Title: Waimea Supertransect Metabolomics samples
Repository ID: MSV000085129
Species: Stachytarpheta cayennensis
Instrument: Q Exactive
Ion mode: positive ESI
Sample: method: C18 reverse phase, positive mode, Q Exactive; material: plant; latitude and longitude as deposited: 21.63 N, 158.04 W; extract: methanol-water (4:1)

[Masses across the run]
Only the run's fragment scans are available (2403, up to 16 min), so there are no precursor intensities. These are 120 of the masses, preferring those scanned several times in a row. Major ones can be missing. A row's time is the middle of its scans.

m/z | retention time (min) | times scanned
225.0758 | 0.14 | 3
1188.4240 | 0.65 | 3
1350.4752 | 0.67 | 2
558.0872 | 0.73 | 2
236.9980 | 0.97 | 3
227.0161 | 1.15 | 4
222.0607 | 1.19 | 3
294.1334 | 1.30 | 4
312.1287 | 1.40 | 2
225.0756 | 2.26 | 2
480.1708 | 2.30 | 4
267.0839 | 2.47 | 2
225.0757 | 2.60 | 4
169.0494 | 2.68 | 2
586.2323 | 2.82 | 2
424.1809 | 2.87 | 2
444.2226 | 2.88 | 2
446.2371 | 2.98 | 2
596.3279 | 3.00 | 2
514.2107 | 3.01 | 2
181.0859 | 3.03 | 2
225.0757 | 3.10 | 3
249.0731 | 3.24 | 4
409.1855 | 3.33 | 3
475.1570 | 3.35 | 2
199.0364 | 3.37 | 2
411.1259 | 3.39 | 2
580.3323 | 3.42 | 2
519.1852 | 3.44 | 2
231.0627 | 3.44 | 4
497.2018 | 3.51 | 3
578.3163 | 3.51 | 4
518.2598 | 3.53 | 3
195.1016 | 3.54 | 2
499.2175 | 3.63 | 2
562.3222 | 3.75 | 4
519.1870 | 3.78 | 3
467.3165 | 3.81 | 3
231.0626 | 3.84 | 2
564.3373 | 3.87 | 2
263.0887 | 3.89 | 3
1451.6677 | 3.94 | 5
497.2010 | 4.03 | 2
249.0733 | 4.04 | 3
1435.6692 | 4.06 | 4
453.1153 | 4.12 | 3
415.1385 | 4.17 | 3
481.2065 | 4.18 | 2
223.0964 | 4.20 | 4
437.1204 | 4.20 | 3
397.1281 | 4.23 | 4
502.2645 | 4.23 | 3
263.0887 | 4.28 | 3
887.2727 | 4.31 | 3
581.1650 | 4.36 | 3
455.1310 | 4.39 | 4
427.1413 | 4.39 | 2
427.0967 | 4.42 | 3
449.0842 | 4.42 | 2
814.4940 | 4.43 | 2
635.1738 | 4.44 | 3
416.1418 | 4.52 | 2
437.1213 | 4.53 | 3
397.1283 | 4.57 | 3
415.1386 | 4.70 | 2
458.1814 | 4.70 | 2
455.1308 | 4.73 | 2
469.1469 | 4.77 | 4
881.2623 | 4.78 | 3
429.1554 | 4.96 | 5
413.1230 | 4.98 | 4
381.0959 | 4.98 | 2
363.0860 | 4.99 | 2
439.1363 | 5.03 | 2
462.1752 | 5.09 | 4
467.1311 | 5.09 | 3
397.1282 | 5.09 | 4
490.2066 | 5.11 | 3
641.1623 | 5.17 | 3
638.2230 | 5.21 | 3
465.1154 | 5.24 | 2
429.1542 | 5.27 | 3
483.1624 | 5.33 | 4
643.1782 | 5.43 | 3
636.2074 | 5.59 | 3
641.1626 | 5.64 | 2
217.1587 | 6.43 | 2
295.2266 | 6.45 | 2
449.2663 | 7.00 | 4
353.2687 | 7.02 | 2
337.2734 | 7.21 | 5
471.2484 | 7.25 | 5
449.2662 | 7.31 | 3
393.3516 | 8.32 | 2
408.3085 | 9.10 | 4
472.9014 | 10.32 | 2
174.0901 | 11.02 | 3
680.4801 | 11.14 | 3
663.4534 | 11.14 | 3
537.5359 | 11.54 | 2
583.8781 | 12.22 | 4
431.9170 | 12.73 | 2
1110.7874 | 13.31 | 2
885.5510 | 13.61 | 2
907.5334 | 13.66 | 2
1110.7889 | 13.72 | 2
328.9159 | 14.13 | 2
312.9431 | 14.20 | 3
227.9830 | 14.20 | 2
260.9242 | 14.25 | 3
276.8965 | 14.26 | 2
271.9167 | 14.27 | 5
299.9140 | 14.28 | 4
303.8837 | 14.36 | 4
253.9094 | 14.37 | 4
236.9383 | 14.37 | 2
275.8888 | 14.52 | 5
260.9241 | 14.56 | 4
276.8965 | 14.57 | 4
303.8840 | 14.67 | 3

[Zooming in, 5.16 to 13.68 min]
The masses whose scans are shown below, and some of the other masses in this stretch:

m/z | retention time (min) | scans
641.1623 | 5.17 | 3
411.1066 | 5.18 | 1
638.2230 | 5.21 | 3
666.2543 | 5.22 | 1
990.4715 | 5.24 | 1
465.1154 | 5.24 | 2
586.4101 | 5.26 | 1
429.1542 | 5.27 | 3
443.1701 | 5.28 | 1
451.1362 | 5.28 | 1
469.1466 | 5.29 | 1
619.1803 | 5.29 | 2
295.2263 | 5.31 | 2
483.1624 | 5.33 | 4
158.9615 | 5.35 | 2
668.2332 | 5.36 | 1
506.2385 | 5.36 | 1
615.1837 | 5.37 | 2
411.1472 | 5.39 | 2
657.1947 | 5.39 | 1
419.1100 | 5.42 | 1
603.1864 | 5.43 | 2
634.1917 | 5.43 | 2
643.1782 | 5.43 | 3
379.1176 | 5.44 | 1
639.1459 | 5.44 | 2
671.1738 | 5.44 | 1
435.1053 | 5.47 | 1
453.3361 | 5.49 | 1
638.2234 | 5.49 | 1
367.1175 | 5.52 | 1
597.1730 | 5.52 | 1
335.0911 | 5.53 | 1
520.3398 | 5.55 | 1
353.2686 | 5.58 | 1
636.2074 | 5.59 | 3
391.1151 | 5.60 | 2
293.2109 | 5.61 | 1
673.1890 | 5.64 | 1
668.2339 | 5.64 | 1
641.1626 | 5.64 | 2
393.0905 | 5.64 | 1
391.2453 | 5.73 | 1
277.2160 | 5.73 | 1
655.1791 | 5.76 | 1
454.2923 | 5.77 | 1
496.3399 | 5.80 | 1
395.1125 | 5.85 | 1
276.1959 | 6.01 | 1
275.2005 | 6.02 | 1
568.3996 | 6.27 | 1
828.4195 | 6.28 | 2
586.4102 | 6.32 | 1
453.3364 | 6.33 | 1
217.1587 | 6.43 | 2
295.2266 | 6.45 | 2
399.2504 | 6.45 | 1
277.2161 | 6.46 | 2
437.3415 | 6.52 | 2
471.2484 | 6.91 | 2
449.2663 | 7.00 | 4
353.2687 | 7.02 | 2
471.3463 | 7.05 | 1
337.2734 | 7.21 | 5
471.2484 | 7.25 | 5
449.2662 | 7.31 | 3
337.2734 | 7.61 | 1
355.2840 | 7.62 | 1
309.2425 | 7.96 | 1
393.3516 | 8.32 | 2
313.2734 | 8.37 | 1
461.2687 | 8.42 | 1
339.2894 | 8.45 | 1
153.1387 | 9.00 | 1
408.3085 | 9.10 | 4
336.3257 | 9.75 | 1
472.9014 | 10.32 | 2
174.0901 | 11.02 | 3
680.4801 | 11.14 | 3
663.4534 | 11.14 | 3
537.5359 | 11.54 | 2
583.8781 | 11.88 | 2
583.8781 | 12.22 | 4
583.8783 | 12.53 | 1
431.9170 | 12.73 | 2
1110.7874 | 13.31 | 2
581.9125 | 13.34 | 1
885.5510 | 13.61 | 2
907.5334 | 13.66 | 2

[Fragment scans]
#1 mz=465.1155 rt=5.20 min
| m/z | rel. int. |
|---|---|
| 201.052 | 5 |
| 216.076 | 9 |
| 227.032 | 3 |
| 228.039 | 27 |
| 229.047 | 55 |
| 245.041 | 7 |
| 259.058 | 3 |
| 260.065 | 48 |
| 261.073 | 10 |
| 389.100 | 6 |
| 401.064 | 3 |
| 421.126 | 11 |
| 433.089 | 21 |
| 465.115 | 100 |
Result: Ion C23H22NaO9+, likely [M+Na]+ of C23H22O9; structure open. This scan alone may not settle the call. (p = 0.85).
Fragment ions: 201.052 = C10H10NaO3+; 216.076 = C11H13NaO3+•; 227.032 = C11H8NaO4+; 228.039 = C11H9NaO4+•; 229.047 = C11H10NaO4+; 259.058 = C12H12NaO5+; 260.065 = C12H13NaO5+•; 261.073 = C12H14NaO5+; 389.100 = C21H18NaO6+; 421.126 = C22H22NaO7+; 433.089 = C22H18NaO8+; 465.115 = C23H22NaO9+ (precursor)

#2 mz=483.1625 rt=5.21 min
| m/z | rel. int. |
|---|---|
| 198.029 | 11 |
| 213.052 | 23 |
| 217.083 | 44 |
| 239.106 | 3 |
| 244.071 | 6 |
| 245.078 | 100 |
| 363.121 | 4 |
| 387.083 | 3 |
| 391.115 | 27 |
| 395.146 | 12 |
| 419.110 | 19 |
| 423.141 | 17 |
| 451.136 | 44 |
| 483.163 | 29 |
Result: Best ion formula, uncertain: C24H28NaO9+. (p = 0.62).
Structure candidates for C24H28O9 [M+Na]+, most likely first: COC(=O)C=CC1=CC2C(=O)C(OC)(OC)C1C(C(=O)OC)C2c1ccc(OC)c(OC)c1 (0.36); other (0.64)
Fragment ions: 198.029 = C10H7NaO3+•; 213.052 = C11H10NaO3+; 217.083 = C11H14NaO3+; 245.078 = C12H14NaO4+; 395.146 = C21H24NaO6+; 423.141 = C22H24NaO7+; 451.136 = C23H24NaO8+; 483.163 = C24H28NaO9+ (precursor)

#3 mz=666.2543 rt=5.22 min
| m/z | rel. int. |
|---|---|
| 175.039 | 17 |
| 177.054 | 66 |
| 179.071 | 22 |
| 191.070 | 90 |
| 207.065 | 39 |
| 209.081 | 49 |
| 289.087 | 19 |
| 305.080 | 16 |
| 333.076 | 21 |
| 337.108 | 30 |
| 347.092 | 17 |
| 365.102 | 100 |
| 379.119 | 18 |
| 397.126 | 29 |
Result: Best ion formula, uncertain: C35H40NO12+. (p = 0.74).
Fragment ions: 175.039 = C10H7O3+; 177.054 = C10H9O3+; 179.071 = C10H11O3+; 191.070 = C11H11O3+; 207.065 = C11H11O4+; 209.081 = C11H13O4+; 289.087 = C19H13O3+; 333.076 = C20H13O5+; 337.108 = C20H17O5+; 347.092 = C21H15O5+; 365.102 = C21H17O6+; 379.119 = C22H19O6+

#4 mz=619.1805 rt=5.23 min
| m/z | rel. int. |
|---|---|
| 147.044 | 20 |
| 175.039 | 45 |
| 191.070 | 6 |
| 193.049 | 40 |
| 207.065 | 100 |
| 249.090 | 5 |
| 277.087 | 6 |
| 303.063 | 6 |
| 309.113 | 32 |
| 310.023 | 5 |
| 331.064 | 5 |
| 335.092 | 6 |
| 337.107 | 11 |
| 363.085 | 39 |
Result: Best ion formula, uncertain: C33H31O12+. (p = 0.75).
Fragment ions: 147.044 = C9H7O2+; 175.039 = C10H7O3+; 191.070 = C11H11O3+; 193.049 = C10H9O4+; 207.065 = C11H11O4+; 277.087 = C18H13O3+; 309.113 = C19H17O4+; 335.092 = C20H15O5+; 337.107 = C20H17O5+

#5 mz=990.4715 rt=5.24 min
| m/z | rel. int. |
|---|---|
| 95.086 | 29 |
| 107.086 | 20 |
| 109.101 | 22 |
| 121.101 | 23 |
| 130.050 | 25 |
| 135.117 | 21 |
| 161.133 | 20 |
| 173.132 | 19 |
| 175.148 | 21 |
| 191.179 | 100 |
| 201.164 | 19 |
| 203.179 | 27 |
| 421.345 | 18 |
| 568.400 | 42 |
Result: Low-mass fragments fit 161.133 C12H17+, 135.117 C10H15+, 130.050 C5H8NO3+, 121.101 C9H13+, 109.101 C8H13+, 107.086 C8H11+, 95.086 C7H11+. Formula: undetermined. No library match.

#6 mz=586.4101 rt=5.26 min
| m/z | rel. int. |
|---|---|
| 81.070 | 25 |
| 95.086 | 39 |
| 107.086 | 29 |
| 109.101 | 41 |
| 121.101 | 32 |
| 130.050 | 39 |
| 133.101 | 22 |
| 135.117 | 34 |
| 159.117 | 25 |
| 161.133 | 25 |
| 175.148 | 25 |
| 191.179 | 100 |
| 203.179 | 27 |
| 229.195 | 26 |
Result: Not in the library, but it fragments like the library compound (C=C(C)C1CCC2(C(=O)OCC(N)(CO)CO)CCC3(C)C(CCC4C5(C)CCC(OC(C)=O)C(C)(C)C5CCC43C)C12) offset by -16.0313 = -CH4. That gives C35H55NO6 ([M+H]+). The formula is firmer than the structure.
Fragment ions: 81.070 = C6H9+; 95.086 = C7H11+; 107.086 = C8H11+; 109.101 = C8H13+; 121.101 = C9H13+; 133.101 = C10H13+; 135.117 = C10H15+; 159.117 = C12H15+; 161.133 = C12H17+; 175.148 = C13H19+; 191.179 = C14H23+; 203.179 = C15H23+; 229.195 = C17H25+

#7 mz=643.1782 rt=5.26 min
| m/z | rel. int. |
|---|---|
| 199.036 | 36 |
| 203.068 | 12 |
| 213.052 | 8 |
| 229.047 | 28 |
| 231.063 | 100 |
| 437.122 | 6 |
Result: Ion C33H32NaO12+, likely [M+Na]+ of C33H32O12; structure open. (p = 0.80).
Fragment ions: 199.036 = C10H8NaO3+; 203.068 = C10H12NaO3+; 213.052 = C11H10NaO3+; 229.047 = C11H10NaO4+; 231.063 = C11H12NaO4+; 437.122 = C22H22NaO8+

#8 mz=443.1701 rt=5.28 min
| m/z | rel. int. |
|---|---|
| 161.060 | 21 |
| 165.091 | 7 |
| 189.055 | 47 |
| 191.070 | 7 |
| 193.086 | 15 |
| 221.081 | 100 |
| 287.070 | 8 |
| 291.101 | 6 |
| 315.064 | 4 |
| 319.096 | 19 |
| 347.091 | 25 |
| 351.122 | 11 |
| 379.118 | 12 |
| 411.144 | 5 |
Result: Best ion formula, uncertain: C24H27O8+. (p = 0.66).
Fragment ions: 161.060 = C10H9O2+; 165.091 = C10H13O2+; 189.055 = C11H9O3+; 191.070 = C11H11O3+; 193.086 = C11H13O3+; 221.081 = C12H13O4+; 291.101 = C19H15O3+; 347.091 = C21H15O5+; 351.122 = C21H19O5+; 379.118 = C22H19O6+; 411.144 = C23H23O7+

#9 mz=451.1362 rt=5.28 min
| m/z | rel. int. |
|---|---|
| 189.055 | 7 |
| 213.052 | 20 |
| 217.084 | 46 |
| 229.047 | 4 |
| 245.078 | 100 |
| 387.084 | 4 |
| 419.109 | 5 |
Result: Ion C23H24NaO8+, likely [M+Na]+ of C23H24O8; structure open. (p = 0.87).
Fragment ions: 189.055 = C11H9O3+; 213.052 = C11H10NaO3+; 217.084 = C11H14NaO3+; 245.078 = C12H14NaO4+

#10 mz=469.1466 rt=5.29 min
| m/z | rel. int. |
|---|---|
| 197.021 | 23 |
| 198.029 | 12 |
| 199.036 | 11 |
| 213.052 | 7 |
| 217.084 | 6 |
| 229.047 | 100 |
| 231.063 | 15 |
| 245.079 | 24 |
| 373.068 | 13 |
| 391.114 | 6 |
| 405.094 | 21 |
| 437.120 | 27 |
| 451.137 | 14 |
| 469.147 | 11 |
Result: Best ion formula, uncertain: C23H26NaO9+. Possibly formed in the source. (p = 0.75).
Fragment ions: 197.021 = C10H6NaO3+; 198.029 = C10H7NaO3+•; 199.036 = C10H8NaO3+; 213.052 = C11H10NaO3+; 217.084 = C11H14NaO3+; 229.047 = C11H10NaO4+; 231.063 = C11H12NaO4+; 245.079 = C12H14NaO4+; 437.120 = C22H22NaO8+; 451.137 = C23H24NaO8+; 469.147 = C23H26NaO9+ (precursor)

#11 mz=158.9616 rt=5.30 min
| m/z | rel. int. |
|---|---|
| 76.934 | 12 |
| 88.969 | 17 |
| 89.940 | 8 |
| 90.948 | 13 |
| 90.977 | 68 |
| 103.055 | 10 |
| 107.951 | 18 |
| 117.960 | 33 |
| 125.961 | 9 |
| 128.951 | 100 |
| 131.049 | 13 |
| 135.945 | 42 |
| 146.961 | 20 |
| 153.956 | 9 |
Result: Reads as salt cluster ion. (p = 0.80)

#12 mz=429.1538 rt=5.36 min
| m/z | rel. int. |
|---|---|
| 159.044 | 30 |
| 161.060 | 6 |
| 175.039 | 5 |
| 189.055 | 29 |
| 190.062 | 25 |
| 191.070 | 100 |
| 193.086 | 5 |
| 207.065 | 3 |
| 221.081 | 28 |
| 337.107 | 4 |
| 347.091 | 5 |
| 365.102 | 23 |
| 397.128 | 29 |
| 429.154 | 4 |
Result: Appears at about the same time as scan 9, and together they fit one molecule, C23H24O8, as [M+Na]+ there and [M+H]+ here. The ion is then C23H25O8+.
Structure candidates for C23H24O8 [M+H]+, most likely first: COC(=O)C=Cc1ccc(OCOc2ccc(C=CC(=O)OC)cc2OC)c(OC)c1 (0.18); COC(=O)C=Cc1cc(OC)c2c(c1)C(C(=O)OC)C(c1ccc(OC)c(OC)c1)O2 (0.07); other (0.75)
Fragment ions: 159.044 = C10H7O2+; 161.060 = C10H9O2+; 175.039 = C10H7O3+; 189.055 = C11H9O3+; 190.062 = C11H10O3+•; 191.070 = C11H11O3+; 193.086 = C11H13O3+; 221.081 = C12H13O4+; 347.091 = C21H15O5+; 365.102 = C21H17O6+; 397.128 = C22H21O7+; 429.154 = C23H25O8+ (precursor)

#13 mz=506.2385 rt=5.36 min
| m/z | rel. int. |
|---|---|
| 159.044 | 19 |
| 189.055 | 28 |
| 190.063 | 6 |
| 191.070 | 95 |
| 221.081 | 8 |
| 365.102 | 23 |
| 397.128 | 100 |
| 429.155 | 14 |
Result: Ion C26H36NO9+, likely [M+NH4]+ of C26H32O9; structure open. (p = 0.72).
Fragment ions: 159.044 = C10H7O2+; 189.055 = C11H9O3+; 191.070 = C11H11O3+; 221.081 = C12H13O4+; 429.155 = C23H25O8+

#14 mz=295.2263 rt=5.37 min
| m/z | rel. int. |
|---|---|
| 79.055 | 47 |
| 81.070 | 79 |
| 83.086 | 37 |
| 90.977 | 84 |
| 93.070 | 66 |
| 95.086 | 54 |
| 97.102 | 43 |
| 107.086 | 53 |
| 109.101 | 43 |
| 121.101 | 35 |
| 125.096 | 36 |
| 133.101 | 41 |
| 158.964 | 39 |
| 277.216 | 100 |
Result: The ion is C18H31O3+. (p = 1.00).
Fragment ions: 79.055 = C6H7+; 81.070 = C6H9+; 83.086 = C6H11+; 93.070 = C7H9+; 95.086 = C7H11+; 97.102 = C7H13+; 107.086 = C8H11+; 109.101 = C8H13+; 121.101 = C9H13+; 125.096 = C8H13O+; 133.101 = C10H13+; 277.216 = C18H29O2+

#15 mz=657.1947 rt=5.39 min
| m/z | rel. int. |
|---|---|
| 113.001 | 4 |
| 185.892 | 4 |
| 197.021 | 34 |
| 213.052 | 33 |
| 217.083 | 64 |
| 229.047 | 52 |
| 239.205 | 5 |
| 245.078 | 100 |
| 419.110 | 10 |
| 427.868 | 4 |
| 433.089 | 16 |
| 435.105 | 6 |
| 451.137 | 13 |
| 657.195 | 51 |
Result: Best ion formula, uncertain: C34H34NaO12+. This ion alone may not settle the call. (p = 0.58).
Fragment ions: 197.021 = C10H6NaO3+; 213.052 = C11H10NaO3+; 217.083 = C11H14NaO3+; 229.047 = C11H10NaO4+; 245.078 = C12H14NaO4+; 419.110 = C22H20NaO7+; 435.105 = C22H20NaO8+; 451.137 = C23H24NaO8+; 657.195 = C34H34NaO12+ (precursor)

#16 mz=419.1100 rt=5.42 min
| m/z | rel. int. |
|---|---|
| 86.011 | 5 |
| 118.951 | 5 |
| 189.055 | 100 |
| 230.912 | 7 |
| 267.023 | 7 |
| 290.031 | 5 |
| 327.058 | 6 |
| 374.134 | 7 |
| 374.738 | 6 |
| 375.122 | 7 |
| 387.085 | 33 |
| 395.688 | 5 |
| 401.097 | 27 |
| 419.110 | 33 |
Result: The ion is C22H20NaO7+. This ion alone may not settle the call. (p = 0.95).
Fragment ions: 189.055 = C11H9O3+; 375.122 = C21H20NaO5+; 387.085 = C21H16NaO6+; 419.110 = C22H20NaO7+ (precursor)

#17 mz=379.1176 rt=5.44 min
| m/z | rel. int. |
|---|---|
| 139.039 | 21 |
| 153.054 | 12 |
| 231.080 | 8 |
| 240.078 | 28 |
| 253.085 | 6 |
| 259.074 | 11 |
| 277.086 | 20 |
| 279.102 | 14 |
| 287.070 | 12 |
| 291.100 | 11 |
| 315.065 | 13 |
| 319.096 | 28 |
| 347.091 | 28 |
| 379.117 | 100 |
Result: The ion is C22H19O6+. (p = 0.92).
Fragment ions: 139.039 = C7H7O3+; 153.054 = C8H9O3+; 240.078 = C15H12O3+•; 253.085 = C16H13O3+; 277.086 = C18H13O3+; 279.102 = C18H15O3+; 287.070 = C19H11O3+; 315.065 = C20H11O4+; 347.091 = C21H15O5+; 379.117 = C22H19O6+ (precursor)

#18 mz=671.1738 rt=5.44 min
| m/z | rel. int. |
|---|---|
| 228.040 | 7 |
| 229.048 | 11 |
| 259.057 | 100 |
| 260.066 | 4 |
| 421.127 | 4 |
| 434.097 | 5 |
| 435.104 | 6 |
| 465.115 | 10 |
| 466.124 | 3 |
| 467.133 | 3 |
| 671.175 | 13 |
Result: Best ion formula, uncertain: C34H32NaO13+. (p = 0.66).
Fragment ions: 229.048 = C11H10NaO4+; 259.057 = C12H12NaO5+; 465.115 = C23H22NaO9+; 671.175 = C34H32NaO13+ (precursor)

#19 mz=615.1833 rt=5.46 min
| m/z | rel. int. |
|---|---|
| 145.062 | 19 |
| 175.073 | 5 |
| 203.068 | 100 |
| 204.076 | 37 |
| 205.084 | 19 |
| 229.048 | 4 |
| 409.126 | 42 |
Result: Best ion formula, uncertain: C32H32NaO11+. This scan alone may not settle the call. (p = 0.70).
Fragment ions: 145.062 = C8H10NaO+; 175.073 = C9H12NaO2+; 203.068 = C10H12NaO3+; 204.076 = C10H13NaO3+•; 205.084 = C10H14NaO3+; 409.126 = C21H22NaO7+

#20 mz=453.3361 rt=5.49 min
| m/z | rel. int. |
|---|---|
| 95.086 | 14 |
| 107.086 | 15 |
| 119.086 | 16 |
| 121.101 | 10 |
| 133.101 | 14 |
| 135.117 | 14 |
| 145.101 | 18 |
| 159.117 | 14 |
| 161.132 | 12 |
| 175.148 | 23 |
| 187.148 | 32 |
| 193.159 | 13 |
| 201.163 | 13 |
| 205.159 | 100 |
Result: The ion is C30H45O3+. (p = 1.00).
Fragment ions: 95.086 = C7H11+; 107.086 = C8H11+; 119.086 = C9H11+; 121.101 = C9H13+; 133.101 = C10H13+; 135.117 = C10H15+; 145.101 = C11H13+; 159.117 = C12H15+; 161.132 = C12H17+; 175.148 = C13H19+; 187.148 = C14H19+; 193.159 = C13H21O+; 201.163 = C15H21+; 205.159 = C14H21O+

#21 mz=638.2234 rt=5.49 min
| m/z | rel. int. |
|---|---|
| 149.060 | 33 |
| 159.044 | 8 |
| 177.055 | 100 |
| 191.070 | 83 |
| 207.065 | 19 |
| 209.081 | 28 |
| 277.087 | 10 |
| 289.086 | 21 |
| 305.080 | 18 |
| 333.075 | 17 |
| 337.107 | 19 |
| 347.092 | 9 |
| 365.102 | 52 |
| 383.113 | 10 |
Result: This mass peaks at the same time as that of scan 7, and together they fit one molecule, C33H32O12, as [M+Na]+ there and [M+NH4]+ here. So this ion is probably C33H36NO12+.
Fragment ions: 149.060 = C9H9O2+; 159.044 = C10H7O2+; 177.055 = C10H9O3+; 191.070 = C11H11O3+; 207.065 = C11H11O4+; 209.081 = C11H13O4+; 277.087 = C18H13O3+; 289.086 = C19H13O3+; 305.080 = C19H13O4+; 337.107 = C20H17O5+; 347.092 = C21H15O5+; 365.102 = C21H17O6+; 383.113 = C21H19O7+

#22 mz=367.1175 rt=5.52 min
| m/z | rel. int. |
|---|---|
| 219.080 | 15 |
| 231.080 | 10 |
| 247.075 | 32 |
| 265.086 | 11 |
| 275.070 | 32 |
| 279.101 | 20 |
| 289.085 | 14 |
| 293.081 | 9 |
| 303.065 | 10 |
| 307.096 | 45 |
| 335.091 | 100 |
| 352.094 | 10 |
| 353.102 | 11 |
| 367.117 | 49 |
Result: The ion is C21H19O6+. (p = 1.00).
Fragment ions: 219.080 = C16H11O+; 231.080 = C17H11O+; 247.075 = C17H11O2+; 265.086 = C17H13O3+; 275.070 = C18H11O3+; 279.101 = C18H15O3+; 293.081 = C18H13O4+; 303.065 = C19H11O4+; 307.096 = C19H15O4+; 335.091 = C20H15O5+; 352.094 = C20H16O6+•; 353.102 = C20H17O6+; 367.117 = C21H19O6+ (precursor)

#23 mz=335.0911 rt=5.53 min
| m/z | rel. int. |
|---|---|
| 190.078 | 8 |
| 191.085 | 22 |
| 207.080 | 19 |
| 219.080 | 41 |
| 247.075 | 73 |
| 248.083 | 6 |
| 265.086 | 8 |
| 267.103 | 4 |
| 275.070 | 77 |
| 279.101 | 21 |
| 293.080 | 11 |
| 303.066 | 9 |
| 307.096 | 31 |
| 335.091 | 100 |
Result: The ion is C20H15O5+. (p = 1.00).
Fragment ions: 191.085 = C15H11+; 207.080 = C15H11O+; 219.080 = C16H11O+; 247.075 = C17H11O2+; 265.086 = C17H13O3+; 275.070 = C18H11O3+; 279.101 = C18H15O3+; 303.066 = C19H11O4+; 307.096 = C19H15O4+; 335.091 = C20H15O5+ (precursor)

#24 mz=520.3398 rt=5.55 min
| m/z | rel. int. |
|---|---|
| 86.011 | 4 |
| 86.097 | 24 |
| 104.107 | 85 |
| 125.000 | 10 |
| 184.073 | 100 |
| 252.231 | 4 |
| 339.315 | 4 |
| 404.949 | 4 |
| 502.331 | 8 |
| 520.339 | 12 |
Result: LPC 18:2, C26H50NO7P, [M+H]+; lysophosphatidylcholine by its class-specific fragments.
Fragment ions: 86.097 = C5H12N+; 104.107 = C5H14NO+; 125.000 = C2H6O4P+; 184.073 = C5H15NO4P+; 502.331 = C26H49NO6P+; 520.339 = C26H51NO7P+ (precursor)

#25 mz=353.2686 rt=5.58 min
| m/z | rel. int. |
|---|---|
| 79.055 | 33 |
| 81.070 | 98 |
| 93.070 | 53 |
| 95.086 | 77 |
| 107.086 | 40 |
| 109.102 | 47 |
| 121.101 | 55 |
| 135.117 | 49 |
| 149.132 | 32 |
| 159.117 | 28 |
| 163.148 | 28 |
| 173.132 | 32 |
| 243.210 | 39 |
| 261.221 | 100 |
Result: The ion is C21H37O4+. (p = 1.00).
Fragment ions: 79.055 = C6H7+; 81.070 = C6H9+; 93.070 = C7H9+; 95.086 = C7H11+; 107.086 = C8H11+; 109.102 = C8H13+; 121.101 = C9H13+; 135.117 = C10H15+; 149.132 = C11H17+; 159.117 = C12H15+; 163.148 = C12H19+; 173.132 = C13H17+; 243.210 = C18H27+; 261.221 = C18H29O+

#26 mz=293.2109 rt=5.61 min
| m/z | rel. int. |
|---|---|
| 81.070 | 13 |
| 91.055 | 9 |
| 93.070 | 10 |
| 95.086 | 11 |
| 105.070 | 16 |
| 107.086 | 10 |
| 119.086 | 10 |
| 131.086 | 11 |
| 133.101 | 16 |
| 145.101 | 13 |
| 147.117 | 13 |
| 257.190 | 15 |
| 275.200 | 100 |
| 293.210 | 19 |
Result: The ion is C18H29O3+. (p = 1.00).
Fragment ions: 81.070 = C6H9+; 91.055 = C7H7+; 93.070 = C7H9+; 95.086 = C7H11+; 105.070 = C8H9+; 107.086 = C8H11+; 119.086 = C9H11+; 131.086 = C10H11+; 133.101 = C10H13+; 145.101 = C11H13+; 147.117 = C11H15+; 257.190 = C18H25O+; 275.200 = C18H27O2+; 293.210 = C18H29O3+ (precursor)

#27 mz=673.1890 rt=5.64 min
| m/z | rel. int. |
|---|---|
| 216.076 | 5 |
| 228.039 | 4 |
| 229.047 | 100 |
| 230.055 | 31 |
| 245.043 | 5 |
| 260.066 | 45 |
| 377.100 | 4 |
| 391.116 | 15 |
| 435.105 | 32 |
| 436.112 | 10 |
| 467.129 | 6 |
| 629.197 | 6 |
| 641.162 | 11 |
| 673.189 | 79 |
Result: Ion C34H34NaO13+, likely [M+Na]+ of C34H34O13; structure open. (p = 0.93).
Fragment ions: 229.047 = C11H10NaO4+; 230.055 = C11H11NaO4+•; 245.043 = C11H10NaO5+; 260.066 = C12H13NaO5+•; 377.100 = C20H18NaO6+; 391.116 = C21H20NaO6+; 435.105 = C22H20NaO8+; 467.129 = C32H19O4+; 673.189 = C34H34NaO13+ (precursor)

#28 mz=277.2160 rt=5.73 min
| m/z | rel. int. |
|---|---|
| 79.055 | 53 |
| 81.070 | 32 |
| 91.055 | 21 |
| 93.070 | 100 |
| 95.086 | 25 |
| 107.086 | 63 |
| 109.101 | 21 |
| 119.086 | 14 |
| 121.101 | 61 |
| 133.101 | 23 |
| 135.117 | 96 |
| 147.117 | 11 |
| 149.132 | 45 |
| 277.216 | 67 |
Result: The ion is C18H29O2+. (p = 1.00).
Fragment ions: 79.055 = C6H7+; 81.070 = C6H9+; 91.055 = C7H7+; 93.070 = C7H9+; 95.086 = C7H11+; 107.086 = C8H11+; 109.101 = C8H13+; 119.086 = C9H11+; 121.101 = C9H13+; 133.101 = C10H13+; 135.117 = C10H15+; 147.117 = C11H15+; 149.132 = C11H17+; 277.216 = C18H29O2+ (precursor)

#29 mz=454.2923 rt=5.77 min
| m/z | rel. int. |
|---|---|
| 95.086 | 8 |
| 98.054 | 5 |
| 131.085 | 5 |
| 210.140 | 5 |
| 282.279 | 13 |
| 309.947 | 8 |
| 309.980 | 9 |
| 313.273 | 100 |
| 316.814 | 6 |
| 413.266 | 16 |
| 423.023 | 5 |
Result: Fragments are those of a lysophosphatidylethanolamine. Mass fits LPE 16:0, C21H44NO7P, as [M+H]+.
Fragment ions: 95.086 = C7H11+; 131.085 = C10H11+; 282.279 = C18H36NO+; 413.266 = C19H42O7P+

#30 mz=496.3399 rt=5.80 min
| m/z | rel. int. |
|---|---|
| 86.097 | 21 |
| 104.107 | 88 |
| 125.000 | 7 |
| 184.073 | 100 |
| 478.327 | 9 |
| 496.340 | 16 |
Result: LPC 16:0, C24H50NO7P, [M+H]+; lysophosphatidylcholine by its class-specific fragments.
Fragment ions: 86.097 = C5H12N+; 104.107 = C5H14NO+; 125.000 = C2H6O4P+; 184.073 = C5H15NO4P+; 496.340 = C24H51NO7P+ (precursor)

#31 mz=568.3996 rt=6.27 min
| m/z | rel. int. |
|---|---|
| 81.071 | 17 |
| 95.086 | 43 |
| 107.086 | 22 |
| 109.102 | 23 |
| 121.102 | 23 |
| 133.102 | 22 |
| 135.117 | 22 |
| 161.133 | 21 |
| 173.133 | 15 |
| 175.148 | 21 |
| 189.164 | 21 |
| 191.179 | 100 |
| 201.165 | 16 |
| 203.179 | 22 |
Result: The ion is C35H54NO5+. (p = 1.00). Class: Prenol lipids.
Structure candidates for C35H55NO6 [M+H-H2O]+, most likely first: CC1CCC2(C(=O)NC(CCC(=O)O)C(=O)O)CCC3(C)C(=CCC4C5(C)CCC(O)C(C)(C)C5CCC43C)C2C1C (0.10); C=C(C)C1CCC2(C(=O)NC(CCC(=O)O)C(=O)O)CCC3(C)C(CCC4C5(C)CCC(O)C(C)(C)C5CCC43C)C12 (0.08); CC1(C)CCC2(C(=O)NC(CCC(=O)O)C(=O)O)CCC3(C)C(=CCC4C5(C)CCC(O)C(C)(C)C5CCC43C)C2C1 (0.06); other (0.76)
Fragment ions: 81.071 = C6H9+; 95.086 = C7H11+; 107.086 = C8H11+; 109.102 = C8H13+; 121.102 = C9H13+; 133.102 = C10H13+; 135.117 = C10H15+; 161.133 = C12H17+; 173.133 = C13H17+; 175.148 = C13H19+; 189.164 = C14H21+; 191.179 = C14H23+; 201.165 = C15H21+; 203.179 = C15H23+

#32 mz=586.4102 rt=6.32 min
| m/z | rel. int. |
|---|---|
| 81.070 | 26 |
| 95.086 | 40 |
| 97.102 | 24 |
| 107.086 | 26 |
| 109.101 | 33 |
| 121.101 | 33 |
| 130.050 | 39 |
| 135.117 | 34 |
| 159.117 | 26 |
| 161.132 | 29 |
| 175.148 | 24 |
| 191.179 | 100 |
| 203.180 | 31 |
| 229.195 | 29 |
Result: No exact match. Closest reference: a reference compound, C=C(C)C1CCC2(C(=O)OCC(N)(CO)CO)CCC3(C)C(CCC4C5(C)CCC(OC(C)=O)C(C)(C)C5CCC43C)C12 ([M+H]+ 602.4415), shifted by -16.0313 (-CH4). That gives C35H55NO6 ([M+H]+). The link is tentative.
Fragment ions: 81.070 = C6H9+; 95.086 = C7H11+; 97.102 = C7H13+; 107.086 = C8H11+; 109.101 = C8H13+; 121.101 = C9H13+; 135.117 = C10H15+; 159.117 = C12H15+; 161.132 = C12H17+; 175.148 = C13H19+; 191.179 = C14H23+; 203.180 = C15H23+; 229.195 = C17H25+

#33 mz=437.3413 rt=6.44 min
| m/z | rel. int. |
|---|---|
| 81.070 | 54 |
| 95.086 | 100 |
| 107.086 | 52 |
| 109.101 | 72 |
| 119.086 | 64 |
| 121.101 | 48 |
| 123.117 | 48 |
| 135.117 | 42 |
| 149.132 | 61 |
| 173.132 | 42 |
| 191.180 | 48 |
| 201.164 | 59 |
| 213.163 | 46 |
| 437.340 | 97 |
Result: The ion is C30H45O2+. (p = 1.00). Class: Prenol lipids.
Fragment ions: 81.070 = C6H9+; 95.086 = C7H11+; 107.086 = C8H11+; 109.101 = C8H13+; 119.086 = C9H11+; 121.101 = C9H13+; 123.117 = C9H15+; 135.117 = C10H15+; 149.132 = C11H17+; 173.132 = C13H17+; 191.180 = C14H23+; 201.164 = C15H21+; 213.163 = C16H21+; 437.340 = C30H45O2+ (precursor)

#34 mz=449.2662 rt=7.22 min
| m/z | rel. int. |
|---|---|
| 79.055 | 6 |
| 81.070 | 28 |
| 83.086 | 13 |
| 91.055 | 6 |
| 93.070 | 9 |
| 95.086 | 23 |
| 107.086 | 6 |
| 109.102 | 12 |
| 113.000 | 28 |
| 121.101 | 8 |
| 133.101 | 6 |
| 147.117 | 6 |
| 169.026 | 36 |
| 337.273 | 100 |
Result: Ion C22H42O7P+, likely [M+H]+ of C22H41O7P; structure open. (p = 0.96).
Structure candidates for C22H41O7P [M+H]+, most likely first: CCCCCC=CCC=CCCCCCCCC(=O)OCC(O)COP(=O)(O)OC (0.44); CCCCCC=CCC=CCCCCCCCC(=O)OC(CO)COP(=O)(O)OC (in silico) (0.05); other (0.51)
Fragment ions: 79.055 = C6H7+; 81.070 = C6H9+; 83.086 = C6H11+; 91.055 = C7H7+; 93.070 = C7H9+; 95.086 = C7H11+; 107.086 = C8H11+; 109.102 = C8H13+; 113.000 = CH6O4P+; 121.101 = C9H13+; 133.101 = C10H13+; 147.117 = C11H15+; 169.026 = C4H10O5P+; 337.273 = C21H37O3+

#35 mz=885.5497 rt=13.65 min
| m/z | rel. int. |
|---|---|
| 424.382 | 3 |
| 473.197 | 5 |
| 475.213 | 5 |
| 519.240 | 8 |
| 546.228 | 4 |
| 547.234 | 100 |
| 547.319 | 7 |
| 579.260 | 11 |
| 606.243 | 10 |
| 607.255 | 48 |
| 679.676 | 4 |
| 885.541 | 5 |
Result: [M+H]+ of C55H72N4O6; a weak lead is Pheophytin-b, C=Cc1c(C)c2cc3nc(c4c5[nH]c(cc6nc(cc1[nH]2)C(C=O)=C6CC)c(C)c5C(=O)C4C(=O)OC)C(CCC(=O)OCC=C(C)CCCC(C)CCCC(C)CCCC(C)C)C3C or something close to it. (p = 0.51).
Structure candidates for C55H72N4O6 [M+H]+, most likely first: Pheophytin-b, C=Cc1c(C)c2cc3nc(c4c5[nH]c(cc6nc(cc1[nH]2)C(C=O)=C6CC)c(C)c5C(=O)C4C(=O)OC)C(CCC(=O)OCC=C(C)CCCC(C)CCCC(C)CCCC(C)C)C3C (0.49); other (0.51)
Fragment ions: 519.240 = C32H31N4O3+; 547.234 = C33H31N4O4+; 547.319 = C33H43N2O5+; 579.260 = C34H35N4O5+; 607.255 = C35H35N4O6+

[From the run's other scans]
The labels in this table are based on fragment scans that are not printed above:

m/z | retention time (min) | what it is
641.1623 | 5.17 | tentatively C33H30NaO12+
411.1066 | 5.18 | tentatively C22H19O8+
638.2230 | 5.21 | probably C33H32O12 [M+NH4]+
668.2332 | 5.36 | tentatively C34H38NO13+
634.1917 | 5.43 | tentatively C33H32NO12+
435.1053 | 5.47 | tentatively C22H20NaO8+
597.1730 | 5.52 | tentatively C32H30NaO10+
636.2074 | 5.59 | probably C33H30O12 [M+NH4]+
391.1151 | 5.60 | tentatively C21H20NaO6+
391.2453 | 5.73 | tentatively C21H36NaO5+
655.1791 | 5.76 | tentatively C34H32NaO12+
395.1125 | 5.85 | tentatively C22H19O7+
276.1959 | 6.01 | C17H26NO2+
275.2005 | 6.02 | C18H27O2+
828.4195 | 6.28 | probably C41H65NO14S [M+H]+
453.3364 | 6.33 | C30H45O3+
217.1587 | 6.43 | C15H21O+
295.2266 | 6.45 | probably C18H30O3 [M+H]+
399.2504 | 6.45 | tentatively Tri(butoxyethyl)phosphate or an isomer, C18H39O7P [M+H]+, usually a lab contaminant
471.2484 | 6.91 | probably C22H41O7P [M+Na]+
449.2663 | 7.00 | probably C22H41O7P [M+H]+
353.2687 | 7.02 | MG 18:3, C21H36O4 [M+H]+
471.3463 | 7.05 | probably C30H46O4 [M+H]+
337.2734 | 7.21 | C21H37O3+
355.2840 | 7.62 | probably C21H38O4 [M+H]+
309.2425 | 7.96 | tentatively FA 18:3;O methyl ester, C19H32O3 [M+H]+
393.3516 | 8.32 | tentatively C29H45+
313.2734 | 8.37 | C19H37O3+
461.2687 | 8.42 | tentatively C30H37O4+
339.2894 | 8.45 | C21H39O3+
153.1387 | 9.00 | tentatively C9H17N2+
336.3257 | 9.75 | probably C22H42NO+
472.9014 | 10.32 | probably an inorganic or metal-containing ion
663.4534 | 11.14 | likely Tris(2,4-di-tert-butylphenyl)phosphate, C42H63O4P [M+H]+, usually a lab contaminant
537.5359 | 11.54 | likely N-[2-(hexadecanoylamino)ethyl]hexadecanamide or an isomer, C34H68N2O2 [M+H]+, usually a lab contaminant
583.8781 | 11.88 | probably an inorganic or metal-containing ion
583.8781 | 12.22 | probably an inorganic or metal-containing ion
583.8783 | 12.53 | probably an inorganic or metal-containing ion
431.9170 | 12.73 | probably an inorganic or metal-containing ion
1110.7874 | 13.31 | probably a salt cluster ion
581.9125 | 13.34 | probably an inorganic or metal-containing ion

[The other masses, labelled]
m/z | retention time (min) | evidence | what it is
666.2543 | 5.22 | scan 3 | tentatively C35H40NO12+
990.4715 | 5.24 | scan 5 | unknown
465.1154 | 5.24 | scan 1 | probably C23H22O9 [M+Na]+
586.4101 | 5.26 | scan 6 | probably C35H55NO6 [M+H]+
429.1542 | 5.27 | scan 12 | probably C23H24O8 [M+H]+
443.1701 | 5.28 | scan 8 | tentatively C24H27O8+
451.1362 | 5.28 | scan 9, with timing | probably [M+Na]+ of the molecule that gives 429.1542 (C23H24O8)
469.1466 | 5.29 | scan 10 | tentatively C23H26NaO9+
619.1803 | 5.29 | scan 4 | tentatively C33H31O12+
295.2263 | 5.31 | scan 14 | C18H31O3+
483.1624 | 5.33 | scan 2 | tentatively C24H28NaO9+
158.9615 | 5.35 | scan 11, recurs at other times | probably a salt cluster ion (perhaps background, or a peak's tail)
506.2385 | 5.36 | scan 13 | probably C26H32O9 [M+NH4]+
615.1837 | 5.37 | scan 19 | tentatively C32H32NaO11+
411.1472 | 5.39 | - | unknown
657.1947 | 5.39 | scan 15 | tentatively C34H34NaO12+
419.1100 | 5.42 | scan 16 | probably C22H20NaO7+
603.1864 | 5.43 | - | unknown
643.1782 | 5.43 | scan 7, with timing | probably [M+Na]+ of the molecule that gives 638.2234 (C33H32O12)
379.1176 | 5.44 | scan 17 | C22H19O6+
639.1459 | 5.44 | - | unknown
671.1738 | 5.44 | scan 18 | tentatively C34H32NaO13+
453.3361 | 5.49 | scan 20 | C30H45O3+
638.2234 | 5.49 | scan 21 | probably C33H32O12 [M+NH4]+
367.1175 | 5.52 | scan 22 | C21H19O6+
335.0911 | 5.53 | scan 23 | C20H15O5+
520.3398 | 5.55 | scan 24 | LPC 18:2, C26H50NO7P [M+H]+
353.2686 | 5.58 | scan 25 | C21H37O4+
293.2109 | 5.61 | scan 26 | C18H29O3+
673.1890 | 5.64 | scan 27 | probably C34H34O13 [M+Na]+
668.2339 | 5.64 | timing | probably [M+NH4]+ of the molecule that gives 673.1890 (C34H34O13)
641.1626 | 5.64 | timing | probably [M+Na]+ of the molecule that gives 636.2074 (C33H30O12)
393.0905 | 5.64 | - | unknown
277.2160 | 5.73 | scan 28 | C18H29O2+
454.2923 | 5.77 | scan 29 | LPE 16:0, C21H44NO7P [M+H]+
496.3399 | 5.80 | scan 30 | LPC 16:0, C24H50NO7P [M+H]+
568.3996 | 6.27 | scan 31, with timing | probably [M+H-H2O]+ of the molecule that gives 586.4102 (C35H55NO6)
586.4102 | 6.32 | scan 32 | probably C35H55NO6 [M+H]+
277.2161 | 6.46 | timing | probably [M+H-H2O]+ of the molecule that gives 295.2266 (C18H30O3)
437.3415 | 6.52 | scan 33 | C30H45O2+
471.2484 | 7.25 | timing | probably [M+Na]+ of the molecule that gives 449.2662 (C22H41O7P)
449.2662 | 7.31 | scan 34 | probably C22H41O7P [M+H]+
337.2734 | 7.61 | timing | probably [M+H-H2O]+ of the molecule that gives 355.2840 (C21H38O4)
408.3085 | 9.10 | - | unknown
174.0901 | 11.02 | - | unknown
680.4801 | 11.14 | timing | probably [M+NH4]+ of the molecule that gives 663.4534 (likely Tris(2,4-di-tert-butylphenyl)phosphate), usually a lab contaminant
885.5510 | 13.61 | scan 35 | tentatively Pheophytin-b or an isomer, C55H72N4O6 [M+H]+
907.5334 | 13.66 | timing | probably [M+Na]+ of the molecule that gives 885.5510 (tentatively Pheophytin-b or an isomer)

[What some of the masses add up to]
- At 5.27 min, 2 masses probably come from one molecule, C23H24O8: 429.1542 [M+H]+ and 451.1362 [M+Na]+.
- At 5.49 min, 2 masses probably come from one molecule, C33H32O12: 638.2234 [M+NH4]+ and 643.1782 [M+Na]+.
- At 5.59 min, 2 masses probably come from one molecule, C33H30O12: 636.2074 [M+NH4]+ and 641.1626 [M+Na]+.
- At 5.64 min, 2 masses probably come from one molecule, C34H34O13: 673.1890 [M+Na]+ and 668.2339 [M+NH4]+.
- At 6.32 min, 2 masses probably come from one molecule, C35H55NO6: 586.4102 [M+H]+ and 568.3996 [M+H-H2O]+.
- At 6.45 min, 2 masses probably come from one molecule, C18H30O3: 295.2266 [M+H]+ and 277.2161 [M+H-H2O]+.
- At 7.31 min, 2 masses probably come from one molecule, C22H41O7P: 449.2662 [M+H]+ and 471.2484 [M+Na]+.
- At 7.62 min, 2 masses probably come from one molecule, C21H38O4: 355.2840 [M+H]+ and 337.2734 [M+H-H2O]+.
- At 11.14 min, 2 masses probably come from one molecule, likely Tris(2,4-di-tert-butylphenyl)phosphate (C42H63O4P), usually a lab contaminant: 663.4534 [M+H]+ and 680.4801 [M+NH4]+.
- At 13.61 min, 2 masses probably come from one molecule, tentatively Pheophytin-b or an isomer (C55H72N4O6): 885.5510 [M+H]+ and 907.5334 [M+Na]+.